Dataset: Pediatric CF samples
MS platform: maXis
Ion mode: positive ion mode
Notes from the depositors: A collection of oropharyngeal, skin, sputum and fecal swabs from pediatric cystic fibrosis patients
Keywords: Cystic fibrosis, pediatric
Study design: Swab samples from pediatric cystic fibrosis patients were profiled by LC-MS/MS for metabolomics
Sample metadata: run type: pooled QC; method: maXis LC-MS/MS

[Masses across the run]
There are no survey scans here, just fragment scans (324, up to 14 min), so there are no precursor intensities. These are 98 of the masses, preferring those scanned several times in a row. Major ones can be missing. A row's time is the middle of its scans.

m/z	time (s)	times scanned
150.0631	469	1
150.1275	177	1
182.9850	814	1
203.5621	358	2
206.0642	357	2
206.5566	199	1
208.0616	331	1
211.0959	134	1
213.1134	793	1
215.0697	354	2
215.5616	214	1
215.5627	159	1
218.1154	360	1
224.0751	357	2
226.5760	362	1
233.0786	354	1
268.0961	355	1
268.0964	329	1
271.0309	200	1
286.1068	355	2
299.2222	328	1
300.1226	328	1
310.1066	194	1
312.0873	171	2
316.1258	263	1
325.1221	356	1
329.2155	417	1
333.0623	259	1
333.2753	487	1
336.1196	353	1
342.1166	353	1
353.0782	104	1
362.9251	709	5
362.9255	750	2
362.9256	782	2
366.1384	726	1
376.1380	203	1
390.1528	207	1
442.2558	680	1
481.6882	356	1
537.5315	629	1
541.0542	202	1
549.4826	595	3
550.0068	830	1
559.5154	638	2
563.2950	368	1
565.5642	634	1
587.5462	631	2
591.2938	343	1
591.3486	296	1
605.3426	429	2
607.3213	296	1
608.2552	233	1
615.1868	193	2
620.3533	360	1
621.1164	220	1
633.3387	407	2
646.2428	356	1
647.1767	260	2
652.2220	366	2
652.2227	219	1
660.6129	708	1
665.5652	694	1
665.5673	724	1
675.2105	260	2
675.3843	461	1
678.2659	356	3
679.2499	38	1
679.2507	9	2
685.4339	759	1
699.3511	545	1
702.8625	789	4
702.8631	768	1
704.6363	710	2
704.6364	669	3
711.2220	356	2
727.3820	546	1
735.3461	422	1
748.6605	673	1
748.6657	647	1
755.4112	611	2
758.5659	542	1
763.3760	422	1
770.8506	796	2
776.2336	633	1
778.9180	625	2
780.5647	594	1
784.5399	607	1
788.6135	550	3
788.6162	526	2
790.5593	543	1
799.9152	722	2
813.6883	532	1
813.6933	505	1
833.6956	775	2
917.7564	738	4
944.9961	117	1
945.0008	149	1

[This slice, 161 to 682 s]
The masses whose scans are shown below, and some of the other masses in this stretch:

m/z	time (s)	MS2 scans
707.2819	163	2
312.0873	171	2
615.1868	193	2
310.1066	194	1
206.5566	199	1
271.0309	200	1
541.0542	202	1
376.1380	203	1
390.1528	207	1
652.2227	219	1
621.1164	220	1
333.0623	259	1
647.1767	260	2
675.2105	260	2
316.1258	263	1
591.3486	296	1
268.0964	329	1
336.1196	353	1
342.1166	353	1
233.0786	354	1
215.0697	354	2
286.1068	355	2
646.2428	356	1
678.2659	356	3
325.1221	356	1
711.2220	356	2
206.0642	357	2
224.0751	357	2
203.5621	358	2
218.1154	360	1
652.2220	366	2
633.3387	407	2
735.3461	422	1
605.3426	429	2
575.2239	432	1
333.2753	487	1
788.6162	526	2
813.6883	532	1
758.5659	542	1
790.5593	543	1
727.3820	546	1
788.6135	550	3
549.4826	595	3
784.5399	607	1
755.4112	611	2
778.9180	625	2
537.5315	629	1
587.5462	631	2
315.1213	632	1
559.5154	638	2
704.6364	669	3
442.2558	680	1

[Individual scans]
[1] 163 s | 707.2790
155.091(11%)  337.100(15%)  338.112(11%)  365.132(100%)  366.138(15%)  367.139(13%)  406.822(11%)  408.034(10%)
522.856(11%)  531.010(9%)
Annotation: [2M+Na]+ of C20H22O5; a weak lead is Di(propylene glycol) dibenzoate, CC(COCC(C)OC(=O)c1ccccc1)OC(=O)c1ccccc1 or something close to it. Another ion of the same compound would help confirm this. Estimated probability 0.70.
Peak formulas, by exact mass:
m/z 365.132 C29H17+
m/z 367.139 C18H23O8+

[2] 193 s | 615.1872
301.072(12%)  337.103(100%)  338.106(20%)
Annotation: Formula: undetermined. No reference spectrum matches.

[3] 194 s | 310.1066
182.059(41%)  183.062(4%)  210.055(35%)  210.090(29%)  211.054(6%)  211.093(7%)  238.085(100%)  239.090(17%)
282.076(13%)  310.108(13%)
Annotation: Best ion formula, uncertain: C18H16NO4+. Estimated probability 0.58.
Peak formulas, by exact mass:
m/z 182.059 C12H8NO+
m/z 210.055 C13H8NO2+
m/z 210.090 C14H12NO+
m/z 238.085 C15H12NO2+ (C3H4O2 lost)
m/z 282.076 C16H12NO4+ (C2H4 lost)
m/z 310.108 precursor

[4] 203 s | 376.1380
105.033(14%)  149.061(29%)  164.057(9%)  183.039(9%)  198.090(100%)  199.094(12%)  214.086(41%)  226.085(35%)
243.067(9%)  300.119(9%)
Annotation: Best ion formula, uncertain: C19H22NO7+. Estimated probability 0.84.
Peak formulas, by exact mass:
m/z 105.033 C7H5O+
m/z 198.090 C13H12NO+
m/z 214.086 C13H12NO2+
m/z 226.085 C14H12NO2+

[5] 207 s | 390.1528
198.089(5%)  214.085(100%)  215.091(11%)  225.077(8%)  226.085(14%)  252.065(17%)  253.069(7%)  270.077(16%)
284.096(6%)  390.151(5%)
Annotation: C20H24NO7+; most likely C20H23NO7 as [M+H]+. No structure assigned. Estimated probability 0.71.
Peak formulas, by exact mass:
m/z 214.085 C13H12NO2+
m/z 226.085 C14H12NO2+
m/z 390.151 precursor

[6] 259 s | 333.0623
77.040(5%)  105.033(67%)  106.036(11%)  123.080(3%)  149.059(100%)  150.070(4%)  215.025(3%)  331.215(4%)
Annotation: Tentatively Sulfadimethoxine, COc1cc(NS(=O)(=O)c2ccc(N)cc2)nc(OC)n1 (C12H14N4O4S, [M+Na]+). Another ion of the same compound would help confirm this. Estimated probability 0.62.
Peak formulas, by exact mass:
m/z 105.033 C7H5O+
m/z 149.059 C9H9O2+

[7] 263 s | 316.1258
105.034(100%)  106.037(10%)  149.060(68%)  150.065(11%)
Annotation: [M+H]+ of C18H18O5; a weak lead is Diethylene glycol dibenzoate, O=C(OCCOCCOC(=O)c1ccccc1)c1ccccc1 or something close to it. What was isolated is the M+1 isotope of that ion. Estimated probability 0.54.

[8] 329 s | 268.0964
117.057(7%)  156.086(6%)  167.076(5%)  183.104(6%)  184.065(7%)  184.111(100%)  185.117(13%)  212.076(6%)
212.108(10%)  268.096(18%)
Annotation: Best ion formula, uncertain: C16H14NO3+. Estimated probability 0.87.
Peak formulas, by exact mass:
m/z 184.111 C13H14N+ (C3O3 lost)
m/z 268.096 precursor

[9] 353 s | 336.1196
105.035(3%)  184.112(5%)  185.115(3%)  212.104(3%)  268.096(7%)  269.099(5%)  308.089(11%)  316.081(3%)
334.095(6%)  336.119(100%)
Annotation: [M+Na]+ of C18H19NO4, probably Coumarin 314, CCOC(=O)c1cc2cc3c4c(c2oc1=O)CCCN4CCC3. Estimated probability 0.88.
Ranked candidates for C18H19NO4 [M+Na]+:
Coumarin 314, CCOC(=O)c1cc2cc3c4c(c2oc1=O)CCCN4CCC3 88%
something else 12%
Peak formulas, by exact mass:
m/z 184.112 C13H14N+
m/z 212.104 C12H15NNaO+
m/z 268.096 C16H14NO3+ (piece *C(=O)c1cc2cc3c4c(c2oc1=O)CCCN4CCC3)
m/z 308.089 C16H15NNaO4+ (C2H4 lost)
m/z 336.119 precursor

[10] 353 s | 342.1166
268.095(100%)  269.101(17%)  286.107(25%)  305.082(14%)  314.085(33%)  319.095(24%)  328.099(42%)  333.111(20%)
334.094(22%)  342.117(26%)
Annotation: Best ion formula, uncertain: C15H20NO8+. This spectrum alone may not be enough to confirm it.

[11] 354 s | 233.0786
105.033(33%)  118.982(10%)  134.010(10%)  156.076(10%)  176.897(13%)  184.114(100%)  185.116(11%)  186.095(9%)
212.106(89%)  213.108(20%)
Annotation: Best ion formula, uncertain: C11H14NaO4+. Another ion of the same compound would help confirm this. Some main peaks are unassigned, so the spectrum may be mixed.

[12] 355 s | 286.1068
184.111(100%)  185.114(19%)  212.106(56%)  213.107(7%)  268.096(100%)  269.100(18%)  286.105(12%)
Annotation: [M+H]+ of C16H15NO4, probably Coumarin 343, O=C(O)c1cc2cc3c4c(c2oc1=O)CCCN4CCC3. Estimated probability 0.81. Likely class: Coumarins and derivatives.
Ranked candidates for C16H15NO4 [M+H]+:
Coumarin 343, O=C(O)c1cc2cc3c4c(c2oc1=O)CCCN4CCC3 81%
something else 19%
Peak formulas, by exact mass:
m/z 184.111 C13H14N+
m/z 212.106 C14H14NO+ (C2H2O3 lost)
m/z 268.096 C16H14NO3+ (H2O lost)
m/z 286.105 precursor

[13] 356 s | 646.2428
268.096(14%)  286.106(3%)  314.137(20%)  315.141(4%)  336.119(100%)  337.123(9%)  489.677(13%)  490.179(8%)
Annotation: Candidate ion formulas, none certain: C39H36NO8+ 0.21; C27H40N3O15+ 0.19. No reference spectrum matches.

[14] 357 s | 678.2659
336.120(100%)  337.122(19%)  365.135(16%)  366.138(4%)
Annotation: Candidate ion formulas, none certain: C38H41NNaO9+ 0.09. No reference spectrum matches.

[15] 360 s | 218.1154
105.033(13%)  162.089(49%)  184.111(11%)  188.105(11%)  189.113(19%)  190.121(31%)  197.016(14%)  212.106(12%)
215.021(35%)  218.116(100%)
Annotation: Precursor loses CO to 190.121, CH2O to 188.105. Formula: undetermined. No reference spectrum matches.

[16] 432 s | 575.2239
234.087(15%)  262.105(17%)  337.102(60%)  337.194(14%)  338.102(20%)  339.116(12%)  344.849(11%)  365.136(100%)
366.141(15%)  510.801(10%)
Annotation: C31H36NaO9+; most likely C31H36O9 as [M+Na]+. No structure assigned. This scan alone may not settle the call. Estimated probability 0.74.
Peak formulas, by exact mass:
m/z 337.194 C26H25+

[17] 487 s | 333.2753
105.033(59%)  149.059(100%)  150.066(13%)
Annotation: Candidate ion formulas, none certain: C20H38NaO2+ 0.11. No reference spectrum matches.

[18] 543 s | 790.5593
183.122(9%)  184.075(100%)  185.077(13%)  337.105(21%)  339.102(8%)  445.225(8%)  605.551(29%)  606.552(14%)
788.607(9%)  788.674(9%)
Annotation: Best ion formula, uncertain: C42H81NO10P+. This scan alone may not settle the call. Estimated probability 0.80.
Peak formulas, by exact mass:
m/z 605.551 C39H73O4+

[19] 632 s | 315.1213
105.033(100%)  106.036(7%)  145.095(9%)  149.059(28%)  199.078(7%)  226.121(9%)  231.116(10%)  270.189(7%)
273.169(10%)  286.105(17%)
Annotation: Tentatively Diethylene glycol dibenzoate, O=C(OCCOCCOC(=O)c1ccccc1)c1ccccc1 (C18H18O5, [M+H]+). Estimated probability 0.56.
Ranked candidates for C18H18O5 [M+H]+:
Diethylene glycol dibenzoate, O=C(OCCOCCOC(=O)c1ccccc1)c1ccccc1 56%
something else 44%
Peak formulas, by exact mass:
m/z 105.033 C7H5O+
m/z 149.059 C9H9O2+

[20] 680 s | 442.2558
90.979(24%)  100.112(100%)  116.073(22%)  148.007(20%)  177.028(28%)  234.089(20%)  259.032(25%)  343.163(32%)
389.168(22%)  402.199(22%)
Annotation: Small ions: 100.112 C6H14N+. Formula: undetermined. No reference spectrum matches.

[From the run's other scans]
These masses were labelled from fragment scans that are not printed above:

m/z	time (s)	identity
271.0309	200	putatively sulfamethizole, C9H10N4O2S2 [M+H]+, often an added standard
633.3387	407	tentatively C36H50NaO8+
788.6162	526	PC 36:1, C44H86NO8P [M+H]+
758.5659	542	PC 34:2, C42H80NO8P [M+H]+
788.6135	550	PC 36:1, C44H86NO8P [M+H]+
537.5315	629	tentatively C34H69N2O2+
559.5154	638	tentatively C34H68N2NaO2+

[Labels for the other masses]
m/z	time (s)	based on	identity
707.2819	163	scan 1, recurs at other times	tentatively Di(propylene glycol) dibenzoate or an isomer, C20H22O5 [2M+Na]+, usually a lab contaminant (perhaps background, or a peak's tail)
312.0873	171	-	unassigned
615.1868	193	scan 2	unassigned
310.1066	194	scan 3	tentatively C18H16NO4+
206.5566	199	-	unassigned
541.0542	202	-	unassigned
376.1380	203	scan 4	tentatively C19H22NO7+
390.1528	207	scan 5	probably C20H23NO7 [M+H]+
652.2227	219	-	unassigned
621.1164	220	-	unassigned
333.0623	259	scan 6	tentatively Sulfadimethoxine, C12H14N4O4S [M+Na]+, often an added standard
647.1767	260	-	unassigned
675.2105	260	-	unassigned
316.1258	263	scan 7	perhaps an isotope peak of C18H19O5+
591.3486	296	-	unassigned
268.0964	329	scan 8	tentatively C16H14NO3+
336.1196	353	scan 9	likely Coumarin 314, C18H19NO4 [M+Na]+, usually a lab contaminant
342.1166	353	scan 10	tentatively C15H20NO8+
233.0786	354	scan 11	tentatively C11H14NaO4+ (the spectrum may be mixed)
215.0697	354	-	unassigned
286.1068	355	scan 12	likely Coumarin 343, C16H15NO4 [M+H]+, usually a lab contaminant
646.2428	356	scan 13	unassigned
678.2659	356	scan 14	unassigned
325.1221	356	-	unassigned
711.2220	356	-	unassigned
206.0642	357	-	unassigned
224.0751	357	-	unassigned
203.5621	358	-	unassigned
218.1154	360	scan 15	unassigned
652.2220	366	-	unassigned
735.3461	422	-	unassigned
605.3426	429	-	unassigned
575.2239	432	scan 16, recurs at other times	probably C31H36O9 [M+Na]+ (perhaps background, or a peak's tail)
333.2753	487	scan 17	unassigned
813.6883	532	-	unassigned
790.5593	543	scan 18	tentatively C42H81NO10P+
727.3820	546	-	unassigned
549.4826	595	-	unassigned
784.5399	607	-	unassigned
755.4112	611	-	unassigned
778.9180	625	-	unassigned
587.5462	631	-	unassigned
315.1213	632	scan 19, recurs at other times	tentatively Diethylene glycol dibenzoate, C18H18O5 [M+H]+, usually a lab contaminant (perhaps background, or a peak's tail)
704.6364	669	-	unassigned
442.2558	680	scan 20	unassigned